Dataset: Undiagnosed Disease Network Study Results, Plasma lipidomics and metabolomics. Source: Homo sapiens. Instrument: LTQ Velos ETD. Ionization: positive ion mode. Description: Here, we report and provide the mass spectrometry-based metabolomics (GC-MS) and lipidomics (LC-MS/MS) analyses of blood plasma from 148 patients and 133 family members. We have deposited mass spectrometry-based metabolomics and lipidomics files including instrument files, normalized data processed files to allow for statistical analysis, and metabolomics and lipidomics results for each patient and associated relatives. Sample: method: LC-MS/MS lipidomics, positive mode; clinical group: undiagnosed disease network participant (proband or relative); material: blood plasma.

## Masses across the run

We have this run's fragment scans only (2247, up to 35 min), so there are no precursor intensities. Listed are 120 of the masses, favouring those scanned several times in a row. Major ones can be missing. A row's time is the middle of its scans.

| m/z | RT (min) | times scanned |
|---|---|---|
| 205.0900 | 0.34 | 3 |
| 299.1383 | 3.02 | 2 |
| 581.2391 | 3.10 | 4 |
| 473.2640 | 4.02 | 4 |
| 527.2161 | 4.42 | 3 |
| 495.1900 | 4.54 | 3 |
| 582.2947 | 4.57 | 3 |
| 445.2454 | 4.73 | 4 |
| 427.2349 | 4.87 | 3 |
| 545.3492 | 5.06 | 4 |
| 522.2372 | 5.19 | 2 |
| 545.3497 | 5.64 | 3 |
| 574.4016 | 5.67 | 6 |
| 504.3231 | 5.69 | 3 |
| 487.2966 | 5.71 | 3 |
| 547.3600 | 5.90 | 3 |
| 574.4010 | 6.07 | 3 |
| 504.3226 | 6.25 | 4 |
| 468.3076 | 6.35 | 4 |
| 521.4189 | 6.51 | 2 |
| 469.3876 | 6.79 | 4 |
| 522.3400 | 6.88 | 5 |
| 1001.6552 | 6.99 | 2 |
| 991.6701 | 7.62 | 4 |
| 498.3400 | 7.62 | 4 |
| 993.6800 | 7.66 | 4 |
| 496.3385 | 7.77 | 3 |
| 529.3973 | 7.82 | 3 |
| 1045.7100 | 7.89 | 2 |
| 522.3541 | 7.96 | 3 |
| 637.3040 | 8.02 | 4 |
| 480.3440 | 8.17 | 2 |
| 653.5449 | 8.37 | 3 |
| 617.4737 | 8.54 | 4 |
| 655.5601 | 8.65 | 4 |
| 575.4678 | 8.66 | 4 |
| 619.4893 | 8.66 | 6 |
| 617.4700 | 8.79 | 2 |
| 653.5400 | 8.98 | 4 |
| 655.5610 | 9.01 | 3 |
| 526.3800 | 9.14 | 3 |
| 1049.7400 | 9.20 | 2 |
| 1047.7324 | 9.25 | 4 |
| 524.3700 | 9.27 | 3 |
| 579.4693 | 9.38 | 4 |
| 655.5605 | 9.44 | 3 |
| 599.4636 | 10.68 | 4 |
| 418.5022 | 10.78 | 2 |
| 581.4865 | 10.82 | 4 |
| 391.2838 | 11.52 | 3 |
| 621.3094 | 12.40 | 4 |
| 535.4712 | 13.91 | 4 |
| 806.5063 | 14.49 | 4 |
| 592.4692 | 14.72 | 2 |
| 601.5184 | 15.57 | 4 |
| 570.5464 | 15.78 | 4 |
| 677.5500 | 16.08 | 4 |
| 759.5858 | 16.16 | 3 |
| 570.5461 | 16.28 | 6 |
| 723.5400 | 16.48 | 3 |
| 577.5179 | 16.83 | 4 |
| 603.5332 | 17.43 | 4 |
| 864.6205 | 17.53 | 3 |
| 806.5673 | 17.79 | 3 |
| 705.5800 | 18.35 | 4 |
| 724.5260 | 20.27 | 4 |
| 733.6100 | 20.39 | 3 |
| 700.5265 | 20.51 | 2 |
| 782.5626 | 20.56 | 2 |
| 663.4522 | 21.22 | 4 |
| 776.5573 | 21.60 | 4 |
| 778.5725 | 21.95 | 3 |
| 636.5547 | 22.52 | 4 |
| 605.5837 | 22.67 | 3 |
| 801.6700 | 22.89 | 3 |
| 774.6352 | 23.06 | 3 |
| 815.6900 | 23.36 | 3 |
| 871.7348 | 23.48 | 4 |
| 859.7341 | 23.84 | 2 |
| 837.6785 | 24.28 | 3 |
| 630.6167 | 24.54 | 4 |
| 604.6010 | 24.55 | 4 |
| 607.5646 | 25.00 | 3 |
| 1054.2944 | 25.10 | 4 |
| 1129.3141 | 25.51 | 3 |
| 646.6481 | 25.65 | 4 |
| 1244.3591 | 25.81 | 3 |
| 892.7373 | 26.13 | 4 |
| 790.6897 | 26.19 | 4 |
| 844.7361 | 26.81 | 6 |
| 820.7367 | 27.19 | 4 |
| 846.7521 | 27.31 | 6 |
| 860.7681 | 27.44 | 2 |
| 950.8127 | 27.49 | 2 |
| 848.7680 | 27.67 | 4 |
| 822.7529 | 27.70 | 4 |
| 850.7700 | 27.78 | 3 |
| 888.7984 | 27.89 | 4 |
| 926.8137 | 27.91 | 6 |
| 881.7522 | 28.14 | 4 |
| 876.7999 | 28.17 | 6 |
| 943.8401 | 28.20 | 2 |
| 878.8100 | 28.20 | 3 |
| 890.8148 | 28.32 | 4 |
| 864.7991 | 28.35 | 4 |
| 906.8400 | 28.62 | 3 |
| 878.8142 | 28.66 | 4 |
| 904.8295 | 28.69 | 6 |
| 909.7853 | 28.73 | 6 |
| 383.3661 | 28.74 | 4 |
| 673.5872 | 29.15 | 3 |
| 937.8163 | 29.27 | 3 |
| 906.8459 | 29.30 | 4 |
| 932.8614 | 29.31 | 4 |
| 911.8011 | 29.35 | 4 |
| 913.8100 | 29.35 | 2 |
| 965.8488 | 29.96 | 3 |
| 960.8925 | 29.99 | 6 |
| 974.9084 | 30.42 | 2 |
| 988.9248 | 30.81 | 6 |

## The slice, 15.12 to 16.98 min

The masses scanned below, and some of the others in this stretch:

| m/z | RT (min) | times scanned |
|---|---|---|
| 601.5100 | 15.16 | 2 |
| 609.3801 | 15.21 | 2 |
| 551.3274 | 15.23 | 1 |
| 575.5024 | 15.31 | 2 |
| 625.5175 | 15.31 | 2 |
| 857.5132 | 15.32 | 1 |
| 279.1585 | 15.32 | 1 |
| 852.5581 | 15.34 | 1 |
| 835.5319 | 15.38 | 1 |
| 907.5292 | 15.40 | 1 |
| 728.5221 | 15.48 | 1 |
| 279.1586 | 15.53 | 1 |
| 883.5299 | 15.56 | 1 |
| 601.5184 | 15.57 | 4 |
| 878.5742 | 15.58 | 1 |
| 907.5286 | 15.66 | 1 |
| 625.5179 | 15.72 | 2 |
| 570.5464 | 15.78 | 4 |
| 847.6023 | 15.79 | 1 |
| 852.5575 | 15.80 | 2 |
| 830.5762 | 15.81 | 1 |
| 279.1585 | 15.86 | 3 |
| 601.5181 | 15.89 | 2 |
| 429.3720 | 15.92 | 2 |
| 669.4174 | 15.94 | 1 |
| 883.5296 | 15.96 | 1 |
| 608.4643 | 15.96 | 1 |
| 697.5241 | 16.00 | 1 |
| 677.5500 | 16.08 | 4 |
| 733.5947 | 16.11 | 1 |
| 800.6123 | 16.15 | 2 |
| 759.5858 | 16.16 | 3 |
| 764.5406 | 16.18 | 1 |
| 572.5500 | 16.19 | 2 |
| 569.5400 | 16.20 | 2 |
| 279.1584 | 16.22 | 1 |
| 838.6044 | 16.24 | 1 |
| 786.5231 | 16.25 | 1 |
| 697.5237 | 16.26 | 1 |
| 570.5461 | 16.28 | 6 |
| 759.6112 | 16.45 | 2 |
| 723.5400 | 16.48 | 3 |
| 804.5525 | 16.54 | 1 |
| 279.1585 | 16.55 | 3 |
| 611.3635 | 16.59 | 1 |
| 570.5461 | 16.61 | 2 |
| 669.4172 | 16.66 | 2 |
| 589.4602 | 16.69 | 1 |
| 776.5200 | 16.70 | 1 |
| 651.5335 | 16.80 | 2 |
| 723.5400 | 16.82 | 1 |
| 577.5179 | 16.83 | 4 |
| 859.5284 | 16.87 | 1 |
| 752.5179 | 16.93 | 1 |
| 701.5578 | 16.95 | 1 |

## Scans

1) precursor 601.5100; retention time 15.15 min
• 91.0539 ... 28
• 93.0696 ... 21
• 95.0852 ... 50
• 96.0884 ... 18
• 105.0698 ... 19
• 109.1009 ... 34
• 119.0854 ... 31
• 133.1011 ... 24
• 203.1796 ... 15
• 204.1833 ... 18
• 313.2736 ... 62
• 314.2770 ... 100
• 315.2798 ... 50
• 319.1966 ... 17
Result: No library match. No confident formula. Fragments with one fitting formula: 133.1011 C10H13+, 119.0854 C9H11+, 109.1009 C8H13+, 95.0852 C7H11+, 91.0539 C7H7+. Possible markers: 91.0539 (benzyl or tropylium).

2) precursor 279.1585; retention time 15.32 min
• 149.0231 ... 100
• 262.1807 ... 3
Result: C16H23O4+; most likely C16H22O4 as [M+H]+. No structure assigned. Estimated probability 0.77. Likely class: Benzene and substituted derivatives.
Possible structures for C16H22O4 [M+H]+ (probability): 29% Dibutyl phthalate, CCCCOC(=O)c1ccccc1C(=O)OCCCC; 8% Diisobutyl phthalate, CC(C)COC(=O)c1ccccc1C(=O)OCC(C)C; 6% Octyl hydrogen phthalate, CCCCCCCCOC(=O)c1ccccc1C(=O)O; 57% something else

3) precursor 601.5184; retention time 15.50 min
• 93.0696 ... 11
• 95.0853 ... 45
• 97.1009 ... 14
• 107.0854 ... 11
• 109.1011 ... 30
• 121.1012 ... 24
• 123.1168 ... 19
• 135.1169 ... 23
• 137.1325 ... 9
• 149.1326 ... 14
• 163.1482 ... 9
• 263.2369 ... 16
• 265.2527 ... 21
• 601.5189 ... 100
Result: Fragment formulas: 109.1011 C8H13+, 95.0853 C7H11+. C39H69O4+; most likely C39H70O5 as [M+H-H2O]+. No structure assigned. Estimated probability 0.84.

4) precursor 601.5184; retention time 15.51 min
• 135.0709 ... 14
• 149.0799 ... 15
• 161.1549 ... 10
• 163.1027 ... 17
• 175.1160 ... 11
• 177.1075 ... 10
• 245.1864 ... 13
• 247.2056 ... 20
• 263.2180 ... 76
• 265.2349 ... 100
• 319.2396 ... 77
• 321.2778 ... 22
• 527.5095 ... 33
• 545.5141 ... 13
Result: Best ion formula, uncertain: C39H69O4+. A better scan would help confirm this.

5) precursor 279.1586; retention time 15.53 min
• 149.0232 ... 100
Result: C16H23O4+; most likely C16H22O4 as [M+H]+. No structure assigned. Estimated probability 0.78. Likely class: Benzene and substituted derivatives.
Possible structures for C16H22O4 [M+H]+ (probability): 29% Diisobutyl phthalate, CC(C)COC(=O)c1ccccc1C(=O)OCC(C)C; 9% Dibutyl phthalate, CCCCOC(=O)c1ccccc1C(=O)OCCCC; 7% Octyl hydrogen phthalate, CCCCCCCCOC(=O)c1ccccc1C(=O)O; 55% something else

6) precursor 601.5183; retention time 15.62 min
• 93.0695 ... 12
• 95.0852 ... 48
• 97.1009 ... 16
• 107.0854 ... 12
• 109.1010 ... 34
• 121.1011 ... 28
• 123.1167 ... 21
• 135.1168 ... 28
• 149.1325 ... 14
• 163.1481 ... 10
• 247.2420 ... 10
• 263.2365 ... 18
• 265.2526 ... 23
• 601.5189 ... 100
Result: Fragment formulas: 109.1010 C8H13+, 95.0852 C7H11+. C39H69O4+; most likely C39H70O5 as [M+H-H2O]+. No structure assigned. Estimated probability 0.84.

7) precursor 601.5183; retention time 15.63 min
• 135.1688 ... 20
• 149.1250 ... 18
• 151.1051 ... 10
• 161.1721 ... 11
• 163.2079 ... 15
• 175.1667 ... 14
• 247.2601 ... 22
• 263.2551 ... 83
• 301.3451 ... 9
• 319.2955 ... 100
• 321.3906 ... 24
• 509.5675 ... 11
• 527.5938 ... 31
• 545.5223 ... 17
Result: Best ion formula, uncertain: C39H69O4+. A better scan would help confirm this. Some main peaks are unassigned, so the spectrum may be mixed.

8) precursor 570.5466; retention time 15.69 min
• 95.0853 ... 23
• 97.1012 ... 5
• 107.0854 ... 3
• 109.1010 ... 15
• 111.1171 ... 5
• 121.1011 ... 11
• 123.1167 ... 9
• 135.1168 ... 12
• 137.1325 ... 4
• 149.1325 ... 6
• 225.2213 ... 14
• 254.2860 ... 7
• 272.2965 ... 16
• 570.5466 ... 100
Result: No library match. No confident formula. Fragments with one fitting formula: 135.1168 C10H15+, 123.1167 C9H15+, 121.1011 C9H13+, 109.1010 C8H13+, 95.0853 C7H11+.

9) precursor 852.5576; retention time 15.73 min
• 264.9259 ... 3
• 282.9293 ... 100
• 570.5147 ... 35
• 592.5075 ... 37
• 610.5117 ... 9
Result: Best ion formula, uncertain: C48H79NNaO10+. Another ion of the same compound would help confirm this. Some main peaks are unassigned, so the spectrum may be mixed.

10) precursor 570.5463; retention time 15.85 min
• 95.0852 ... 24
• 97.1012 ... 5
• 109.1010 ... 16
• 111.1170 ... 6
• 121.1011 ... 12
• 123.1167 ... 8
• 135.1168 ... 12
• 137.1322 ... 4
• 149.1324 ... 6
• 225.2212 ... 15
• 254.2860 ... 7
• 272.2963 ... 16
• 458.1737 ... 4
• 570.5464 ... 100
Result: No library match. No confident formula. Fragments with one fitting formula: 135.1168 C10H15+, 123.1167 C9H15+, 121.1011 C9H13+, 109.1010 C8H13+, 95.0852 C7H11+.

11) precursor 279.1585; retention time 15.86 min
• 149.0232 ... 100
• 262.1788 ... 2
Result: C16H23O4+; most likely C16H22O4 as [M+H]+. No structure assigned. Estimated probability 0.86. Likely class: Benzene and substituted derivatives.
Possible structures for C16H22O4 [M+H]+ (probability): 29% Diisobutyl phthalate, CC(C)COC(=O)c1ccccc1C(=O)OCC(C)C; 9% Dibutyl phthalate, CCCCOC(=O)c1ccccc1C(=O)OCCCC; 7% Octyl hydrogen phthalate, CCCCCCCCOC(=O)c1ccccc1C(=O)O; 55% something else

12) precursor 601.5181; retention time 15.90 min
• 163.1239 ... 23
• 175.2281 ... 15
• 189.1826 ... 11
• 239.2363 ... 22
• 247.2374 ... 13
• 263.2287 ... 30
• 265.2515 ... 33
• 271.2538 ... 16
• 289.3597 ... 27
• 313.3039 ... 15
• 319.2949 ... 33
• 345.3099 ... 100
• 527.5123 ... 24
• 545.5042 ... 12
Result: The ion is C39H69O4+. A better scan would help confirm this. Some main peaks are unassigned, so the spectrum may be mixed.

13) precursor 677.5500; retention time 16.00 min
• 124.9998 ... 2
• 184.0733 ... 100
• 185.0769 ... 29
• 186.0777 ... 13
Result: Reads as inorganic or metal-containing ion. A better scan would help confirm this. Estimated probability 0.77.

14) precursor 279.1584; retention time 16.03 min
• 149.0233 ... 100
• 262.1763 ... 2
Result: C16H23O4+; most likely C16H22O4 as [M+H]+. No structure assigned. Estimated probability 0.88. Likely class: Benzene and substituted derivatives.
Possible structures for C16H22O4 [M+H]+ (probability): 29% Diisobutyl phthalate, CC(C)COC(=O)c1ccccc1C(=O)OCC(C)C; 8% Dibutyl phthalate, CCCCOC(=O)c1ccccc1C(=O)OCCCC; 5% Octyl hydrogen phthalate, CCCCCCCCOC(=O)c1ccccc1C(=O)O; 58% something else

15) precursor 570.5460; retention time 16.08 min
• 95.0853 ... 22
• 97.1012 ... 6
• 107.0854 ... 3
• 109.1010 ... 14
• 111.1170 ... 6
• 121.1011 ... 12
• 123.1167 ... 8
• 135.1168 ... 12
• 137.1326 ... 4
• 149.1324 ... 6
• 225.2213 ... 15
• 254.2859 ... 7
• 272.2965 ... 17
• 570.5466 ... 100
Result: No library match. No confident formula. Fragments with one fitting formula: 135.1168 C10H15+, 123.1167 C9H15+, 121.1011 C9H13+, 109.1010 C8H13+, 95.0853 C7H11+.

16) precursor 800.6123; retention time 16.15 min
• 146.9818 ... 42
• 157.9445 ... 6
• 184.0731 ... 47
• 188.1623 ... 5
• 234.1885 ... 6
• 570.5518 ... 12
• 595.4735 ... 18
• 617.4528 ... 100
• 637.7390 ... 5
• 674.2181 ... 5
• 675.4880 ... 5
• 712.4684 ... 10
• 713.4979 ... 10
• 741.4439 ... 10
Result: C45H87NO8P+; most likely C45H86NO8P as [M+H]+. No structure assigned. Estimated probability 0.83. Likely class: Glycerophospholipids. A better scan would help confirm this.

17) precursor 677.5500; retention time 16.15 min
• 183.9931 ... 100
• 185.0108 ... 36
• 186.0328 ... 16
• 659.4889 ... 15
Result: Reads as inorganic or metal-containing ion. A better scan would help confirm this. Estimated probability 0.78.

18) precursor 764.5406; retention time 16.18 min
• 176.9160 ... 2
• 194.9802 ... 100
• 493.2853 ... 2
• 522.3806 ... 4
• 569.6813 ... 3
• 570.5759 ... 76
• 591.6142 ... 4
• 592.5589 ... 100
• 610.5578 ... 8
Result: Best ion formula, uncertain: C40H79NO10P+. A better scan would help confirm this.

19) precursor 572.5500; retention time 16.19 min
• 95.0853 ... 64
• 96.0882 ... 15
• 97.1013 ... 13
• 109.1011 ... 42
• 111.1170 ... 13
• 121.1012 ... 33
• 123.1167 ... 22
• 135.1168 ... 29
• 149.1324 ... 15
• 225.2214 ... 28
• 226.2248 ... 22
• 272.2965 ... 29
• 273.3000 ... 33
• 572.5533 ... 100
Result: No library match. No confident formula. Fragments with one fitting formula: 135.1168 C10H15+, 123.1167 C9H15+, 121.1012 C9H13+, 109.1011 C8H13+, 95.0853 C7H11+.

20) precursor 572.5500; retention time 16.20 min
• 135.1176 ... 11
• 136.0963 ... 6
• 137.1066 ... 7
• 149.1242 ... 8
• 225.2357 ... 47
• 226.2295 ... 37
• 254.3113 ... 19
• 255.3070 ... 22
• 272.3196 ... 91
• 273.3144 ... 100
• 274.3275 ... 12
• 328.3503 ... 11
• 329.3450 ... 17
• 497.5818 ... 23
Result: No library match. No confident formula. Fragments with one fitting formula: 137.1066 C8H13N2+, 136.0963 C5H14NO3+.

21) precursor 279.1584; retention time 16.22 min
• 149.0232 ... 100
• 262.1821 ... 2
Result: C16H23O4+; most likely C16H22O4 as [M+H]+. No structure assigned. Estimated probability 0.81. Likely class: Benzene and substituted derivatives.
Possible structures for C16H22O4 [M+H]+ (probability): 29% Diisobutyl phthalate, CC(C)COC(=O)c1ccccc1C(=O)OCC(C)C; 8% Dibutyl phthalate, CCCCOC(=O)c1ccccc1C(=O)OCCCC; 6% Octyl hydrogen phthalate, CCCCCCCCOC(=O)c1ccccc1C(=O)O; 57% something else

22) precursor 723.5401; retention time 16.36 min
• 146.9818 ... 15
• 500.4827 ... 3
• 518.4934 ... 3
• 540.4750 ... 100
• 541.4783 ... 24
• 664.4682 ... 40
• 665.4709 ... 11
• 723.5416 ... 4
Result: Fragments: 664.4682 C36H68NNaO6P+, 146.9818 C2H5NaO4P+. Tentatively the lipid SM 34:2;O2 (C39H77N2O6P, [M+Na]+). Estimated probability 0.53.

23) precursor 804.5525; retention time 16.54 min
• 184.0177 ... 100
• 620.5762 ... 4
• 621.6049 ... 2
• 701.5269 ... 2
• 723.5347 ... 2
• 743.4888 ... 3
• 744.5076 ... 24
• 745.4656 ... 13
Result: Best ion formula, uncertain: C46H79NO8P+. A better scan would help confirm this. Some main peaks are unassigned, so the spectrum may be mixed.

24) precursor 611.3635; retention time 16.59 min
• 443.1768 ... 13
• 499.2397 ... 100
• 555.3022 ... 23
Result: Best ion formula, uncertain: C40H52O3P+. Estimated probability 0.66. Likely class: Benzene and substituted derivatives.
Possible structures for C40H51O3P [M+H]+ (probability): 10% CC(C)(C)c1ccc(OP(Oc2ccc(-c3ccccc3)cc2)Oc2ccc(C(C)(C)C)cc2C(C)(C)C)c(C(C)(C)C)c1 (in silico); 90% something else

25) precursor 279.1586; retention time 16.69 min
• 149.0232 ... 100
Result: C16H23O4+; most likely C16H22O4 as [M+H]+. No structure assigned. Estimated probability 0.80. Likely class: Benzene and substituted derivatives.
Possible structures for C16H22O4 [M+H]+ (probability): 29% Dibutyl phthalate, CCCCOC(=O)c1ccccc1C(=O)OCCCC; 9% Diisobutyl phthalate, CC(C)COC(=O)c1ccccc1C(=O)OCC(C)C; 6% Octyl hydrogen phthalate, CCCCCCCCOC(=O)c1ccccc1C(=O)O; 56% something else

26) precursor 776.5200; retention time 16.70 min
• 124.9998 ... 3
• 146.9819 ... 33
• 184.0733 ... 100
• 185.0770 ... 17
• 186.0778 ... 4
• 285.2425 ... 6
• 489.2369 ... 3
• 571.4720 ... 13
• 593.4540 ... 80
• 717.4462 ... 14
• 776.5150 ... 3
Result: Assigned product ions: 717.4462 C39H67NaO8P+, 571.4720 C37H63O4+, 285.2425 C17H33O3+, 146.9819 C2H5NaO4P+. The ion is C42H76NNaO8P+. Estimated probability 0.93. Likely class: Glycerophospholipids.

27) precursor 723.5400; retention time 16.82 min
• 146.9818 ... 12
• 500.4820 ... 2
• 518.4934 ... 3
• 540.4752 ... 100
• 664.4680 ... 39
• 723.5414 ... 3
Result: Fragments: 664.4680 C36H68NNaO6P+, 146.9818 C2H5NaO4P+. Tentatively the lipid SM 34:2;O2 (C39H77N2O6P, [M+Na]+). Estimated probability 0.55.

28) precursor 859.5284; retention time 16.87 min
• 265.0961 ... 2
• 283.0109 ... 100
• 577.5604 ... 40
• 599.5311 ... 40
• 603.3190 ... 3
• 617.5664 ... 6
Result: Best ion formula, uncertain: C43H81NaO13P+. A better scan would help confirm this.

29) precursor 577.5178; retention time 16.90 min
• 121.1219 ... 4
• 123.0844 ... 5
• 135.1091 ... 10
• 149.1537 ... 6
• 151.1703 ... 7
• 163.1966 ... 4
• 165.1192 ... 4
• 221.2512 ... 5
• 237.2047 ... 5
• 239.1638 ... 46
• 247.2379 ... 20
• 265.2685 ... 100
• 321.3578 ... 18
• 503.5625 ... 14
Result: The ion is C37H69O4+. A better scan would help confirm this.

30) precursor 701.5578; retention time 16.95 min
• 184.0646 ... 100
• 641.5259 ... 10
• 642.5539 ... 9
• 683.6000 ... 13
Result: Best ion formula, uncertain: C39H78N2O6P+. Estimated probability 0.51.

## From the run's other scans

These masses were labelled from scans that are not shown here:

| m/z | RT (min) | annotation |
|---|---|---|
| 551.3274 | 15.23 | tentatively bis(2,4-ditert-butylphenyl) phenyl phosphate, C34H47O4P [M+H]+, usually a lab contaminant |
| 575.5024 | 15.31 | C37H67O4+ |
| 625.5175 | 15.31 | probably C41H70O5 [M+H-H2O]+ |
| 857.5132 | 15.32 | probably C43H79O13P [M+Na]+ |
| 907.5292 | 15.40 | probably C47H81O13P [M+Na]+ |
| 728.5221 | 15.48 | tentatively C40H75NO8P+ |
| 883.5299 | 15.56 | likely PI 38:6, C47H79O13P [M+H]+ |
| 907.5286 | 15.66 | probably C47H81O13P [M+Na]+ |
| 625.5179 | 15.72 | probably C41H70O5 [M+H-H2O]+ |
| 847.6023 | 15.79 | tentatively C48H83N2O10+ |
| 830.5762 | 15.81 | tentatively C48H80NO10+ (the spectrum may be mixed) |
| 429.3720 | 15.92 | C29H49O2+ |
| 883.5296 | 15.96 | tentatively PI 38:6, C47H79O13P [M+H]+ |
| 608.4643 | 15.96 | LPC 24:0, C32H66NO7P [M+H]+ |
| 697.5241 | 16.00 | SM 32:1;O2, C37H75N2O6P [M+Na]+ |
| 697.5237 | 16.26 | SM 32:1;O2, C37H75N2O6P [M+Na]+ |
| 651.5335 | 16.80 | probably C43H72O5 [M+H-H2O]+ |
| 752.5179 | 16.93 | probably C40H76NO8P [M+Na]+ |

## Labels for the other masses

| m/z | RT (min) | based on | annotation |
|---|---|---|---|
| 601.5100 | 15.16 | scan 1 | unlabelled |
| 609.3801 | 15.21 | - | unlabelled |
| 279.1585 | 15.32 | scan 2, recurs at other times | probably C16H22O4 [M+H]+ (perhaps background, or a peak's tail) |
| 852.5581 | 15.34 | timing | probably [M+NH4]+ of the molecule that gives 857.5132 (C43H79O13P) |
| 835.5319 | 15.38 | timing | probably [M+H]+ of the molecule that gives 857.5132 (C43H79O13P) |
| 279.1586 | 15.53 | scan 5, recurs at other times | probably C16H22O4 [M+H]+ (perhaps background, or a peak's tail) |
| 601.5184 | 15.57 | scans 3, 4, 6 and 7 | probably C39H70O5 [M+H-H2O]+ |
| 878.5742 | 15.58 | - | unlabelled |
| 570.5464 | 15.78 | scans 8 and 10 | unlabelled |
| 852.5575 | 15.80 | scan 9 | tentatively C48H79NNaO10+ (the spectrum may be mixed) |
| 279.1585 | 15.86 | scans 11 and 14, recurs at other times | probably C16H22O4 [M+H]+ (perhaps background, or a peak's tail) |
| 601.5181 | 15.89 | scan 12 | probably C39H69O4+ (the spectrum may be mixed) |
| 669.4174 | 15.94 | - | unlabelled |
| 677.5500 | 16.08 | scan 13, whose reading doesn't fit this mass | unlabelled |
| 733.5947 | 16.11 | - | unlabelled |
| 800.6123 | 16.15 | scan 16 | probably C45H86NO8P [M+H]+ |
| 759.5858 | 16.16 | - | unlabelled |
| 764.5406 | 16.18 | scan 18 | tentatively C40H79NO10P+ |
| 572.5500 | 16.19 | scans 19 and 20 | unlabelled |
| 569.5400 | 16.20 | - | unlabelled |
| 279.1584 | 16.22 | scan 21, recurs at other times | probably C16H22O4 [M+H]+ (perhaps background, or a peak's tail) |
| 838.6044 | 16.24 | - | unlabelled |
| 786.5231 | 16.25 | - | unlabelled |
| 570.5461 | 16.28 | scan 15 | unlabelled |
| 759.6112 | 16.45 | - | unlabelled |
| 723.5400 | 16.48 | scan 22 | tentatively SM 34:2;O2, C39H77N2O6P [M+Na]+ |
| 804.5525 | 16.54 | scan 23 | tentatively C46H79NO8P+ (the spectrum may be mixed) |
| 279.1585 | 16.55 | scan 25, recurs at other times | probably C16H22O4 [M+H]+ (perhaps background, or a peak's tail) |
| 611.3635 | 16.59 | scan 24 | tentatively C40H52O3P+ |
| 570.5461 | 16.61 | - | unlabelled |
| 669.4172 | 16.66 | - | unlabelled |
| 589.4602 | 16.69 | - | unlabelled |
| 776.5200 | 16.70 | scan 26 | C42H76NNaO8P+ |
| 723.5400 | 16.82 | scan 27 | tentatively SM 34:2;O2, C39H77N2O6P [M+Na]+ |
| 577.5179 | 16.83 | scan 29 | probably C37H69O4+ |
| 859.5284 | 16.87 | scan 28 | tentatively C43H81NaO13P+ |
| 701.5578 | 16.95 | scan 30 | tentatively C39H78N2O6P+ |

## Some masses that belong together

- At 15.32 min, 3 masses probably come from one molecule, C43H79O13P: 857.5132 [M+Na]+, 835.5319 [M+H]+ and 852.5581 [M+NH4]+.